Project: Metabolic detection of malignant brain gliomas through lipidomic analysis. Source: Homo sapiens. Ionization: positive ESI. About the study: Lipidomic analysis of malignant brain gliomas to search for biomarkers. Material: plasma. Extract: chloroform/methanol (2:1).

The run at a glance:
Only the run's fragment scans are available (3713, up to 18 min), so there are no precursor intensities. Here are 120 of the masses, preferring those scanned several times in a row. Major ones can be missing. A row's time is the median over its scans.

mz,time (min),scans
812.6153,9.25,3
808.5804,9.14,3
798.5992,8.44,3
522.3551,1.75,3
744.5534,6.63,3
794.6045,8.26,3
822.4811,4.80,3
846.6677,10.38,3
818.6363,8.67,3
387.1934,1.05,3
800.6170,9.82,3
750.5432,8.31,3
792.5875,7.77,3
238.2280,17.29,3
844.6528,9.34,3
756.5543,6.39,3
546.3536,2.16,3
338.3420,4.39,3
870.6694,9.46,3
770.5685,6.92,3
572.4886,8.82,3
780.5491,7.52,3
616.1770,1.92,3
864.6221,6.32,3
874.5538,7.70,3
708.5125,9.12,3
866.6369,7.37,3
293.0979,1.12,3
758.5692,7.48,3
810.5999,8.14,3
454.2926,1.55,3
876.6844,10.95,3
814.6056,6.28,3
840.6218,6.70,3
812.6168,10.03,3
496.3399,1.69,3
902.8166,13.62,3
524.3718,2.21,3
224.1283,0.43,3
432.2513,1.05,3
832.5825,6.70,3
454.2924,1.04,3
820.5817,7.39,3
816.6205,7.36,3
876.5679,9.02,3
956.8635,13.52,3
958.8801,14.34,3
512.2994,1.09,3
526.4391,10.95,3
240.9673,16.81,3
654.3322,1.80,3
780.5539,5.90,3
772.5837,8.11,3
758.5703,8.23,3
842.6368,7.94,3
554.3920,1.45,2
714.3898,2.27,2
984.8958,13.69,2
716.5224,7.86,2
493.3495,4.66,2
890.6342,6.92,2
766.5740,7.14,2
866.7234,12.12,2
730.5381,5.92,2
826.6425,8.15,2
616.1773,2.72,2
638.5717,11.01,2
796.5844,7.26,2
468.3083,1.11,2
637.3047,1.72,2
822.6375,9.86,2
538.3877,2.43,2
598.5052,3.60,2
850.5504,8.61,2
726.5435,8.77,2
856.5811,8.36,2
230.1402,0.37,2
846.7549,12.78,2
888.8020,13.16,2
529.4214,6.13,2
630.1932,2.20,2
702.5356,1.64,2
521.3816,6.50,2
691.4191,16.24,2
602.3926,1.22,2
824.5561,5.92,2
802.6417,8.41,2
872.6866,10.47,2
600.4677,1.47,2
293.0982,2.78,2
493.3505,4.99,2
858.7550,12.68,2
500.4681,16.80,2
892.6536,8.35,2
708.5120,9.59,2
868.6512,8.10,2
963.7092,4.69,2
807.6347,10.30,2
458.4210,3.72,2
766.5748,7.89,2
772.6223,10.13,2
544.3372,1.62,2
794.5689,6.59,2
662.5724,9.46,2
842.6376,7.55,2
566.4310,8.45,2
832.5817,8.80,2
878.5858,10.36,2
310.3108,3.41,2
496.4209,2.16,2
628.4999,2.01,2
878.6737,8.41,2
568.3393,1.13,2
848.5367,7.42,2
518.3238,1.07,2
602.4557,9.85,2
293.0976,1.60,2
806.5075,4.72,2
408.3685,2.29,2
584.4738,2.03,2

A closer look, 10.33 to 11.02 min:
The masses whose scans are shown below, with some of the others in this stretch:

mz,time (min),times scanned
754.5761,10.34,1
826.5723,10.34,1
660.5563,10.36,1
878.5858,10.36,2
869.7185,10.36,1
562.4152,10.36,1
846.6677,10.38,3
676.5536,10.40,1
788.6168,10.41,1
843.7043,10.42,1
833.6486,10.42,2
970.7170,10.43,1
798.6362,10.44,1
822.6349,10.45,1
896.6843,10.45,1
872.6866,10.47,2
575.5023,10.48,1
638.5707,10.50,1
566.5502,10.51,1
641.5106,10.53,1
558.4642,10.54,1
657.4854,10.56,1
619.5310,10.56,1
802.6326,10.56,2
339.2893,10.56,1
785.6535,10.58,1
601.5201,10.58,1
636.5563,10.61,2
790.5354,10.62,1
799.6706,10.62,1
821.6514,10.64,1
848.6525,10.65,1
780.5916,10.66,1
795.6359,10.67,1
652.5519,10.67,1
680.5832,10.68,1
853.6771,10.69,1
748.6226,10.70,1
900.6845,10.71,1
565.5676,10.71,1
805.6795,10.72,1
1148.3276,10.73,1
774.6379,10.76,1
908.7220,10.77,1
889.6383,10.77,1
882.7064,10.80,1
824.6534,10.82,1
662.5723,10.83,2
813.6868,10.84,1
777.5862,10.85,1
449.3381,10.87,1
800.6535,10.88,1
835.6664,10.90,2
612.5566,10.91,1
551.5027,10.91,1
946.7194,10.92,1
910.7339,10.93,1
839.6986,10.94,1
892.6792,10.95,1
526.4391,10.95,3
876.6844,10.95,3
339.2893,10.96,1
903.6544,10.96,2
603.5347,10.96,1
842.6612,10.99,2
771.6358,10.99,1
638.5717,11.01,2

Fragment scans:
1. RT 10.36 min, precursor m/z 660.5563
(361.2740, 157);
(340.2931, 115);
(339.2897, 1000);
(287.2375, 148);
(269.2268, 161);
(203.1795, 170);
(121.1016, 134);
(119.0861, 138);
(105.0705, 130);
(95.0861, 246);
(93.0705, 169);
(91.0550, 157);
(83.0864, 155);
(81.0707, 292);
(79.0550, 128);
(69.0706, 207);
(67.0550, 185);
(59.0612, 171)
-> diacylglycerol; DG 38:5; C41H70O5; [M+NH4]+.
Fragment ions:
m/z 67.0550 C5H7+
m/z 69.0706 C5H9+
m/z 79.0550 C6H7+
m/z 81.0707 C6H9+
m/z 83.0864 C6H11+
m/z 91.0550 C7H7+
m/z 93.0705 C7H9+
m/z 95.0861 C7H11+
m/z 105.0705 C8H9+
m/z 119.0861 C9H11+
m/z 121.1016 C9H13+
m/z 203.1795 C15H23+
m/z 269.2268 C20H29+
m/z 287.2375 C20H31O+
m/z 339.2897 C21H39O3+
m/z 361.2740 C23H37O3+

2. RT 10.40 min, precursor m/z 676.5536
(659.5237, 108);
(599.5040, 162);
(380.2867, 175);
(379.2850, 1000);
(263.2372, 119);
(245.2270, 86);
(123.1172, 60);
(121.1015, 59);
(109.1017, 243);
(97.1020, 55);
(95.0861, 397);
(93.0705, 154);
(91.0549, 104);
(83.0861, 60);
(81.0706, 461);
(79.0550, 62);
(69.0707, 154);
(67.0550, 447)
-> Likely formula C41H70O6 ([M+NH4]+, ion C41H74NO6+). Estimated probability 0.90. Class: Glycerolipids.
Fragment ions:
m/z 67.0550 C5H7+
m/z 69.0707 C5H9+
m/z 79.0550 C6H7+
m/z 81.0706 C6H9+
m/z 83.0861 C6H11+
m/z 91.0549 C7H7+
m/z 93.0705 C7H9+
m/z 95.0861 C7H11+
m/z 97.1020 C7H13+
m/z 109.1017 C8H13+
m/z 121.1015 C9H13+
m/z 123.1172 C9H15+
m/z 245.2270 C18H29+
m/z 263.2372 C18H31O+
m/z 379.2850 C23H39O4+
m/z 599.5040 C39H67O4+ (C2H7NO2 lost)

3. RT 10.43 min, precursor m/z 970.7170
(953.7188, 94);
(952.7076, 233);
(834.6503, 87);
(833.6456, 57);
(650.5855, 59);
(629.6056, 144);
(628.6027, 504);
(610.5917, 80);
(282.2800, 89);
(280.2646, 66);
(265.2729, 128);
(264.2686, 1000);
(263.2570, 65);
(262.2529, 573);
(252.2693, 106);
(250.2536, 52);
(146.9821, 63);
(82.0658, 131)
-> Likely formula C54H99NO13 ([M+H]+, ion C54H100NO13+). Estimated probability 0.99. Class: Sphingolipids.
Fragment ions:
m/z 82.0658 C5H8N+
m/z 250.2536 C17H32N+
m/z 252.2693 C17H34N+
m/z 262.2529 C18H32N+
m/z 264.2686 C18H34N+
m/z 280.2646 C18H34NO+
m/z 282.2800 C18H36NO+
m/z 834.6503 C49H88NO9+ (C5H12O4 lost)
m/z 952.7076 C54H98NO12+ (H2O lost)

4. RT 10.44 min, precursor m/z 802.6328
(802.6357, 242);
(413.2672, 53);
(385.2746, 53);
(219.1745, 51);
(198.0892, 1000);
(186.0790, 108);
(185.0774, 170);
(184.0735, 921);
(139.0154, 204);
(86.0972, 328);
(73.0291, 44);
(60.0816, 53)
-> Level 3: PC 37:1 | C45H88NO8P | [M+H]+.
Fragment ions:
m/z 60.0816 C3H10N+
m/z 73.0291 C3H5O2+
m/z 86.0972 C5H12N+
m/z 139.0154 C3H8O4P+
m/z 184.0735 C5H15NO4P+
m/z 198.0892 C6H17NO4P+
m/z 219.1745 C15H23O+
m/z 413.2672 C19H42O7P+
m/z 802.6357 C45H89NO8P+ (precursor)

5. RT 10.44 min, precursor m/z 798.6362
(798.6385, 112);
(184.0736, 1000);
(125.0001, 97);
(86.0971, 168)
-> [M+H]+ of PC O-38:3, C46H88NO7P (rule-based lipid annotation). Only the total of carbons and double bonds is known.
Fragment ions:
m/z 86.0971 C5H12N+
m/z 125.0001 C2H6O4P+
m/z 184.0736 C5H15NO4P+
m/z 798.6385 C46H89NO7P+ (precursor)

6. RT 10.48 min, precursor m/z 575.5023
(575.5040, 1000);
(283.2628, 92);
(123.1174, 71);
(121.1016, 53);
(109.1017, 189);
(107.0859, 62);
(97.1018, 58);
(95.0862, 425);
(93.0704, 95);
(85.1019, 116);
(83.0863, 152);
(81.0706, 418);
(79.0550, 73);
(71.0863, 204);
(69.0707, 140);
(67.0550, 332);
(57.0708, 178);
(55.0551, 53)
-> Likely formula C37H68O5 ([M+H-H2O]+, ion C37H67O4+). Estimated probability 0.94. Class: Glycerolipids.
Fragment ions:
m/z 55.0551 C4H7+
m/z 57.0708 C4H9+
m/z 67.0550 C5H7+
m/z 69.0707 C5H9+
m/z 71.0863 C5H11+
m/z 79.0550 C6H7+
m/z 81.0706 C6H9+
m/z 83.0863 C6H11+
m/z 85.1019 C6H13+
m/z 93.0704 C7H9+
m/z 95.0862 C7H11+
m/z 97.1018 C7H13+
m/z 107.0859 C8H11+
m/z 109.1017 C8H13+
m/z 121.1016 C9H13+
m/z 123.1174 C9H15+
m/z 575.5040 C37H67O4+ (precursor)

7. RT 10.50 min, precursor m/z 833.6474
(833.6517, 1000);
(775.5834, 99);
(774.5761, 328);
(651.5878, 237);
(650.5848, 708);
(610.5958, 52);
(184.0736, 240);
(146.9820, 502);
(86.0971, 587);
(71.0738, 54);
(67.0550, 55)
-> Composition C47H91N2NaO6P+; not identified further. Estimated probability 0.99. Class: Sphingolipids.
Fragment ions:
m/z 67.0550 C5H7+
m/z 86.0971 C5H12N+
m/z 146.9820 C2H5NaO4P+
m/z 610.5958 C42H76NO+
m/z 833.6517 C47H91N2NaO6P+ (precursor)

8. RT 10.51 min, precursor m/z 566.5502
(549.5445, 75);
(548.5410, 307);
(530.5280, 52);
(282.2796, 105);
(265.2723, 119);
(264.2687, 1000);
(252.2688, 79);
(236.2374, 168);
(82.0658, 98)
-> Lipid: Cer 18:1;O2/18:0 (C36H71NO3, [M+H]+).
Fragment ions:
m/z 82.0658 C5H8N+
m/z 236.2374 C16H30N+
m/z 252.2688 C17H34N+
m/z 264.2687 C18H34N+
m/z 282.2796 C18H36NO+
m/z 548.5410 C36H70NO2+ (H2O lost)

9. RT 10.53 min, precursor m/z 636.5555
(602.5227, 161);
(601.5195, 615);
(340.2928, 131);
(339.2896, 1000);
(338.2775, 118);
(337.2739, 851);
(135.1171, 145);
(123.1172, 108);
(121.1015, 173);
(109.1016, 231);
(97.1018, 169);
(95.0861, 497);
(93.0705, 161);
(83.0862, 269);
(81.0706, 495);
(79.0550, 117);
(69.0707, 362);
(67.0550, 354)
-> Fragments are those of a diacylglycerol. Mass fits DG 18:1_18:2, C39H70O5, as [M+NH4]+.
Fragment ions:
m/z 67.0550 C5H7+
m/z 69.0707 C5H9+
m/z 79.0550 C6H7+
m/z 81.0706 C6H9+
m/z 83.0862 C6H11+
m/z 93.0705 C7H9+
m/z 95.0861 C7H11+
m/z 97.1018 C7H13+
m/z 109.1016 C8H13+
m/z 121.1015 C9H13+
m/z 123.1172 C9H15+
m/z 135.1171 C10H15+
m/z 337.2739 C21H37O3+
m/z 339.2896 C21H39O3+
m/z 601.5195 C39H69O4+ (H2O + NH3 lost)

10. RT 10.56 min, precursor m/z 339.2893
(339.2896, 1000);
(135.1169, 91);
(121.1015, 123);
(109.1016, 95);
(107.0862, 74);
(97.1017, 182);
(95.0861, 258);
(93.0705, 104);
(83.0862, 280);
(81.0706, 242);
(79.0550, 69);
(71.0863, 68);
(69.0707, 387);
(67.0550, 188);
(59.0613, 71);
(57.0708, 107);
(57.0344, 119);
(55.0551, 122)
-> Composition C21H39O3+; not identified further. Estimated probability 1.00. Class: Glycerolipids.
Fragment ions:
m/z 55.0551 C4H7+
m/z 57.0344 C3H5O+
m/z 57.0708 C4H9+
m/z 67.0550 C5H7+
m/z 69.0707 C5H9+
m/z 71.0863 C5H11+
m/z 79.0550 C6H7+
m/z 81.0706 C6H9+
m/z 83.0862 C6H11+
m/z 93.0705 C7H9+
m/z 95.0861 C7H11+
m/z 97.1017 C7H13+
m/z 107.0862 C8H11+
m/z 109.1016 C8H13+
m/z 121.1015 C9H13+
m/z 135.1169 C10H15+
m/z 339.2896 C21H39O3+ (precursor)

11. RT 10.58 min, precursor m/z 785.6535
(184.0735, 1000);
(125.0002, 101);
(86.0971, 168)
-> Lipid: SM 40:2;O2 (C45H89N2O6P, [M+H]+). Only the total of carbons and double bonds is known.
Fragment ions:
m/z 86.0971 C5H12N+
m/z 125.0002 C2H6O4P+
m/z 184.0735 C5H15NO4P+

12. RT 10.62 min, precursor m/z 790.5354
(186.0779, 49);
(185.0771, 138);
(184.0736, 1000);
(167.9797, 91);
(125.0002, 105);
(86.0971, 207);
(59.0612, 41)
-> Level 4: C45H77NO8P+.
Fragment ions:
m/z 86.0971 C5H12N+
m/z 125.0002 C2H6O4P+
m/z 184.0736 C5H15NO4P+

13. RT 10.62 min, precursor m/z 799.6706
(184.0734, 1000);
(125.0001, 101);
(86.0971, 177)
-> SM 41:2;O2, C46H91N2O6P, [M+H]+; sphingomyelin by its class-specific fragments.
Fragment ions:
m/z 86.0971 C5H12N+
m/z 125.0001 C2H6O4P+
m/z 184.0734 C5H15NO4P+

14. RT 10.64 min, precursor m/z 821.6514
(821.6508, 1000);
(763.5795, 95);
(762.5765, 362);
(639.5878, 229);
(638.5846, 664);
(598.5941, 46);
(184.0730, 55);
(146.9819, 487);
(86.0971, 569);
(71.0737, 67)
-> Comes out with scan 13, and the two masses fit one molecule, C46H91N2O6P, as [M+H]+ there and [M+Na]+ here. That would make the ion C46H91N2NaO6P+.
Fragment ions:
m/z 86.0971 C5H12N+
m/z 146.9819 C2H5NaO4P+
m/z 762.5765 C43H82NNaO6P+ (C3H9N lost)
m/z 821.6508 C46H91N2NaO6P+ (precursor)

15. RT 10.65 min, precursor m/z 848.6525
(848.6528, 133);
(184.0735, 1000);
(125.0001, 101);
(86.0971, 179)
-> Lipid: PC O-42:6 (C50H90NO7P, [M+H]+).
Fragment ions:
m/z 86.0971 C5H12N+
m/z 125.0001 C2H6O4P+
m/z 184.0735 C5H15NO4P+
m/z 848.6528 C50H91NO7P+ (precursor)

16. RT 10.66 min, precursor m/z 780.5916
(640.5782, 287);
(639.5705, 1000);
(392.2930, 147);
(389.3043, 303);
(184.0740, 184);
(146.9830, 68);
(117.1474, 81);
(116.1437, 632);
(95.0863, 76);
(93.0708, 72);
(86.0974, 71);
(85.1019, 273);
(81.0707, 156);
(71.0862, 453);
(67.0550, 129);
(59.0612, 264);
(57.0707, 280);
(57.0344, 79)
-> Composition C45H83NO7P+; not identified further. Estimated probability 0.95. Class: Glycerophospholipids.
Fragment ions:
m/z 57.0344 C3H5O+
m/z 57.0707 C4H9+
m/z 67.0550 C5H7+
m/z 71.0862 C5H11+
m/z 81.0707 C6H9+
m/z 85.1019 C6H13+
m/z 86.0974 C5H12N+
m/z 93.0708 C7H9+
m/z 95.0863 C7H11+
m/z 116.1437 C7H18N+
m/z 184.0740 C5H15NO4P+
m/z 392.2930 C20H43NO4P+
m/z 639.5705 C43H75O3+ (C2H8NO4P lost)
m/z 640.5782 C43H76O3+•

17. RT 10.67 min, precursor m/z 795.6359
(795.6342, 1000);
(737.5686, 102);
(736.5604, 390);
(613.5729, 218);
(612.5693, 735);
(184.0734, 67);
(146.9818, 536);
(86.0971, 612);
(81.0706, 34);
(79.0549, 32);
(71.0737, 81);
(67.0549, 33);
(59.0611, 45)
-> Likely formula C44H89N2O6P ([M+Na]+, ion C44H89N2NaO6P+). Estimated probability 0.94.
Fragment ions:
m/z 59.0611 C2H7N2+
m/z 67.0549 C5H7+
m/z 79.0549 C6H7+
m/z 81.0706 C6H9+
m/z 86.0971 C5H12N+
m/z 146.9818 C2H5NaO4P+
m/z 612.5693 C39H75NNaO2+ (C5H14NO4P lost)
m/z 795.6342 C44H89N2NaO6P+ (precursor)

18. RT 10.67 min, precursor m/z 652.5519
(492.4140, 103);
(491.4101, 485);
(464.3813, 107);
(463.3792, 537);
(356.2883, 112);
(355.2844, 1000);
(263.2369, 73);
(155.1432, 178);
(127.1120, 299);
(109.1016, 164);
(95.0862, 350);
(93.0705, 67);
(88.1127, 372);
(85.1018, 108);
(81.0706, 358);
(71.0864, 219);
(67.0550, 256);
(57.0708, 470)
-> Composition C39H74NO6+; not identified further. Estimated probability 0.99. Class: Glycerolipids.
Fragment ions:
m/z 57.0708 C4H9+
m/z 67.0550 C5H7+
m/z 71.0864 C5H11+
m/z 81.0706 C6H9+
m/z 85.1018 C6H13+
m/z 93.0705 C7H9+
m/z 95.0862 C7H11+
m/z 109.1016 C8H13+
m/z 127.1120 C8H15O+
m/z 155.1432 C10H19O+
m/z 263.2369 C18H31O+
m/z 355.2844 C21H39O4+
m/z 463.3792 C29H51O4+ (C10H23NO2 lost)
m/z 491.4101 C31H55O4+ (C8H19NO2 lost)

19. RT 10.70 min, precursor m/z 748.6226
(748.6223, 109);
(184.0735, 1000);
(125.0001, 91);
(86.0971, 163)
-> ether phosphatidylcholine; PC O-34:0; C42H86NO7P; [M+H]+.
Fragment ions:
m/z 86.0971 C5H12N+
m/z 125.0001 C2H6O4P+
m/z 184.0735 C5H15NO4P+
m/z 748.6223 C42H87NO7P+ (precursor)

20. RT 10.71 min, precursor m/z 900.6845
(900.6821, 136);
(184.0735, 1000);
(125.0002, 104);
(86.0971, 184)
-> Composition C54H95NO7P+; not identified further. Estimated probability 0.93. Class: Glycerophospholipids.
Fragment ions:
m/z 86.0971 C5H12N+
m/z 125.0002 C2H6O4P+
m/z 184.0735 C5H15NO4P+
m/z 900.6821 C54H95NO7P+ (precursor)

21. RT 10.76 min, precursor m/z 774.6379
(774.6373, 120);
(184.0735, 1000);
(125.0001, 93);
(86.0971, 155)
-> [M+H]+ of PC O-36:1, C44H88NO7P (rule-based lipid annotation). Only the total of carbons and double bonds is known.
Fragment ions:
m/z 86.0971 C5H12N+
m/z 125.0001 C2H6O4P+
m/z 184.0735 C5H15NO4P+
m/z 774.6373 C44H89NO7P+ (precursor)

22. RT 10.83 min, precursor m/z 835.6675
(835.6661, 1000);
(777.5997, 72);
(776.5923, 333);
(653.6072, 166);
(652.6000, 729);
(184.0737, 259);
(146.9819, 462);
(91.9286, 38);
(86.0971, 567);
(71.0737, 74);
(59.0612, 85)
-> Probably SM 42:2;O2, C47H93N2O6P, as [M+Na]+. Estimated probability 0.89.
Fragment ions:
m/z 59.0612 C2H7N2+
m/z 86.0971 C5H12N+
m/z 146.9819 C2H5NaO4P+
m/z 776.5923 C44H84NNaO6P+ (C3H9N lost)
m/z 835.6661 C47H93N2NaO6P+ (precursor)

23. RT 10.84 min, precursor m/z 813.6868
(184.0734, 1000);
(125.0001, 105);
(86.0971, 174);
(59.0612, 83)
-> Elutes with scan 22, and the two masses fit one molecule, C47H93N2O6P, as [M+Na]+ there and [M+H]+ here. sphingomyelin; SM 42:2;O2; C47H93N2O6P; [M+H]+. Sum composition; the individual chains are not resolved.
Fragment ions:
m/z 59.0612 C2H7N2+
m/z 86.0971 C5H12N+
m/z 125.0001 C2H6O4P+
m/z 184.0734 C5H15NO4P+

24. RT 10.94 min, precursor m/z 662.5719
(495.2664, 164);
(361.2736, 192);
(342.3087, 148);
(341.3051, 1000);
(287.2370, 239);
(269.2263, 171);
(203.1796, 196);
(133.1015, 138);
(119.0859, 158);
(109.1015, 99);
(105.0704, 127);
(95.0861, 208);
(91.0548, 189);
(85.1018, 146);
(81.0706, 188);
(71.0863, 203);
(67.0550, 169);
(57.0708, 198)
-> Tentative: DG 18:0_20:4 (C41H72O5, [M+NH4]+). Chain lengths come from the fragments; sn-positions and double-bond positions are open. Compound class: diacylglycerol.
Fragment ions:
m/z 91.0548 C7H7+
m/z 95.0861 C7H11+
m/z 105.0704 C8H9+
m/z 109.1015 C8H13+
m/z 119.0859 C9H11+
m/z 133.1015 C10H13+
m/z 203.1796 C15H23+
m/z 269.2263 C20H29+
m/z 287.2370 C20H31O+
m/z 341.3051 C21H41O3+
m/z 361.2736 C23H37O3+

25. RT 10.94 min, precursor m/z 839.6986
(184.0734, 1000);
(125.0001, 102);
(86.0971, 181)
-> Likely formula C49H95N2O6P ([M+H]+, ion C49H96N2O6P+). Estimated probability 0.96.
Fragment ions:
m/z 86.0971 C5H12N+
m/z 125.0001 C2H6O4P+
m/z 184.0734 C5H15NO4P+

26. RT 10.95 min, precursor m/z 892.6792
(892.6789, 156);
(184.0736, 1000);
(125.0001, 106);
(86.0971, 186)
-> Lipid PC 44:5 (C52H94NO8P, [M+H]+); chains and positions are not fixed. Estimated probability 0.93.
Fragment ions:
m/z 86.0971 C5H12N+
m/z 125.0001 C2H6O4P+
m/z 184.0736 C5H15NO4P+
m/z 892.6789 C52H95NO8P+ (precursor)

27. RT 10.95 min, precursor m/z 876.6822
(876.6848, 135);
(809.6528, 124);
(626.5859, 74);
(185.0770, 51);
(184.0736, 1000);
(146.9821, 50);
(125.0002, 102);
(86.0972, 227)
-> Lipid PC O-44:6 (C52H94NO7P, [M+H]+); chains and positions are not fixed. Estimated probability 0.97.
Fragment ions:
m/z 86.0972 C5H12N+
m/z 125.0002 C2H6O4P+
m/z 184.0736 C5H15NO4P+
m/z 876.6848 C52H95NO7P+ (precursor)

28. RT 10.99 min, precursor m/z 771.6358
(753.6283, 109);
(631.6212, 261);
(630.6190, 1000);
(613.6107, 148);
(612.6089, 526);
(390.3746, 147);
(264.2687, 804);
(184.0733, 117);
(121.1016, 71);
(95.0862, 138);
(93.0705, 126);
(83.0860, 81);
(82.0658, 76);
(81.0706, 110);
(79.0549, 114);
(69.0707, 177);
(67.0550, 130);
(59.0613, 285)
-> Composition C44H88N2O6P+; not identified further. Estimated probability 0.98. Class: Organic phosphoric acids and derivatives.
Fragment ions:
m/z 59.0613 C2H7N2+
m/z 67.0550 C5H7+
m/z 69.0707 C5H9+
m/z 79.0549 C6H7+
m/z 81.0706 C6H9+
m/z 82.0658 C5H8N+
m/z 83.0860 C6H11+
m/z 93.0705 C7H9+
m/z 95.0862 C7H11+
m/z 121.1016 C9H13+
m/z 184.0733 C5H15NO4P+
m/z 264.2687 C18H34N+
m/z 390.3746 C26H48NO+
m/z 612.6089 C42H78NO+
m/z 630.6190 C42H80NO2+ (C2H8NO4P lost)
m/z 753.6283 C44H86N2O5P+ (H2O lost)

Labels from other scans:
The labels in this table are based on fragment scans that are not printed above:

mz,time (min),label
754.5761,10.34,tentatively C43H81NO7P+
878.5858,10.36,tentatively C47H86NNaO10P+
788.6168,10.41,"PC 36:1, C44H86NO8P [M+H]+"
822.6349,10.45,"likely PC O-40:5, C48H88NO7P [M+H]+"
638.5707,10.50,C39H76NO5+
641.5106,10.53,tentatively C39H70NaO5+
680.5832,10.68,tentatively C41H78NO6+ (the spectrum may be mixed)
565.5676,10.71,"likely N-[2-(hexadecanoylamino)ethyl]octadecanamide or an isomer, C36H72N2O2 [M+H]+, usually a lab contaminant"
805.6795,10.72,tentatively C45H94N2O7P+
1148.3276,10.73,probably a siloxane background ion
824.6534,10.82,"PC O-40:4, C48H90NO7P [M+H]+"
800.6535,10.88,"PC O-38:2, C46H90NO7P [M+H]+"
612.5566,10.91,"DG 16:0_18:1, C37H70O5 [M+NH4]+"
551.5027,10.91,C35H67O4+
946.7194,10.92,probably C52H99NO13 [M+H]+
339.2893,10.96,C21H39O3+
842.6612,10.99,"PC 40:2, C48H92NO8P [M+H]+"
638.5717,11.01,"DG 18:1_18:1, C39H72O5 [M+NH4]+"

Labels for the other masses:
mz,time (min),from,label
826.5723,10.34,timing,probably [M+K]+ of the molecule that gives 788.6168 (PC 36:1)
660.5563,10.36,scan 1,"DG 38:5, C41H70O5 [M+NH4]+"
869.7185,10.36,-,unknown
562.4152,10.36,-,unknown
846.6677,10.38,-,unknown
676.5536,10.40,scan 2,probably C41H70O6 [M+NH4]+
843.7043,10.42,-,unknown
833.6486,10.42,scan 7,C47H91N2NaO6P+
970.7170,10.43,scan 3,probably C54H99NO13 [M+H]+
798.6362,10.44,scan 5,"PC O-38:3, C46H88NO7P [M+H]+"
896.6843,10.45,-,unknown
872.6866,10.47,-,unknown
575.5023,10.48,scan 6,probably C37H68O5 [M+H-H2O]+
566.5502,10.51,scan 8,"Cer 18:1;O2/18:0, C36H71NO3 [M+H]+"
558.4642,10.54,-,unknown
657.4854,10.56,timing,probably [M+K]+ of the molecule that gives 636.5563 (DG 18:1_18:2)
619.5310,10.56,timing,probably [M+H]+ of the molecule that gives 636.5563 (DG 18:1_18:2)
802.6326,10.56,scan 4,"PC 37:1, C45H88NO8P [M+H]+"
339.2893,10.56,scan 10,C21H39O3+
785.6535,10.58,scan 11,"SM 40:2;O2, C45H89N2O6P [M+H]+"
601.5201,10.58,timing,probably [M+H-H2O]+ of the molecule that gives 636.5563 (DG 18:1_18:2)
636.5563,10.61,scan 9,"DG 18:1_18:2, C39H70O5 [M+NH4]+"
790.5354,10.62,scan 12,C45H77NO8P+
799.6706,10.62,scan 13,"SM 41:2;O2, C46H91N2O6P [M+H]+"
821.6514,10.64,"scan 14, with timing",probably [M+Na]+ of the molecule that gives 799.6706 (SM 41:2;O2)
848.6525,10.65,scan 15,"PC O-42:6, C50H90NO7P [M+H]+"
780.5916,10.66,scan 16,C45H83NO7P+
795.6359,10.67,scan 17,probably C44H89N2O6P [M+Na]+
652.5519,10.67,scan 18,C39H74NO6+
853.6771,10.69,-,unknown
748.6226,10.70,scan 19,"PC O-34:0, C42H86NO7P [M+H]+"
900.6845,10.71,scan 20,C54H95NO7P+
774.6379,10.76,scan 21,"PC O-36:1, C44H88NO7P [M+H]+"
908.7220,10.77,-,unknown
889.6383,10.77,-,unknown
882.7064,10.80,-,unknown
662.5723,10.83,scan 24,"tentatively DG 18:0_20:4 or an isomer, C41H72O5 [M+NH4]+"
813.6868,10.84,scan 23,"SM 42:2;O2, C47H93N2O6P [M+H]+"
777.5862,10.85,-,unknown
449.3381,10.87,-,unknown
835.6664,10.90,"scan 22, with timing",probably [M+Na]+ of the molecule that gives 813.6868 (SM 42:2;O2)
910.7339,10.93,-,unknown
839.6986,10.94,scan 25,probably C49H95N2O6P [M+H]+
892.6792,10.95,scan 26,"PC 44:5, C52H94NO8P [M+H]+"
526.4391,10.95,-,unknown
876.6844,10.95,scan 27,"PC O-44:6, C52H94NO7P [M+H]+"
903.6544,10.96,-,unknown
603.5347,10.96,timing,probably [M+H-H2O]+ of the molecule that gives 638.5717 (DG 18:1_18:1)
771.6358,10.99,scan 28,C44H88N2O6P+

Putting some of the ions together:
- At 10.41 min, 2 masses probably come from one molecule, PC 36:1 (C44H86NO8P): 788.6168 [M+H]+ and 826.5723 [M+K]+.
- At 10.61 min, 4 masses probably come from one molecule, DG 18:1_18:2 (C39H70O5): 636.5563 [M+NH4]+, 619.5310 [M+H]+, 657.4854 [M+K]+ and 601.5201 [M+H-H2O]+.
- At 10.62 min, 2 masses probably come from one molecule, SM 41:2;O2 (C46H91N2O6P): 799.6706 [M+H]+ and 821.6514 [M+Na]+.
- At 10.84 min, 2 masses probably come from one molecule, SM 42:2;O2 (C47H93N2O6P): 813.6868 [M+H]+ and 835.6664 [M+Na]+.
- At 11.01 min, 2 masses probably come from one molecule, DG 18:1_18:1 (C39H72O5): 638.5717 [M+NH4]+ and 603.5347 [M+H-H2O]+.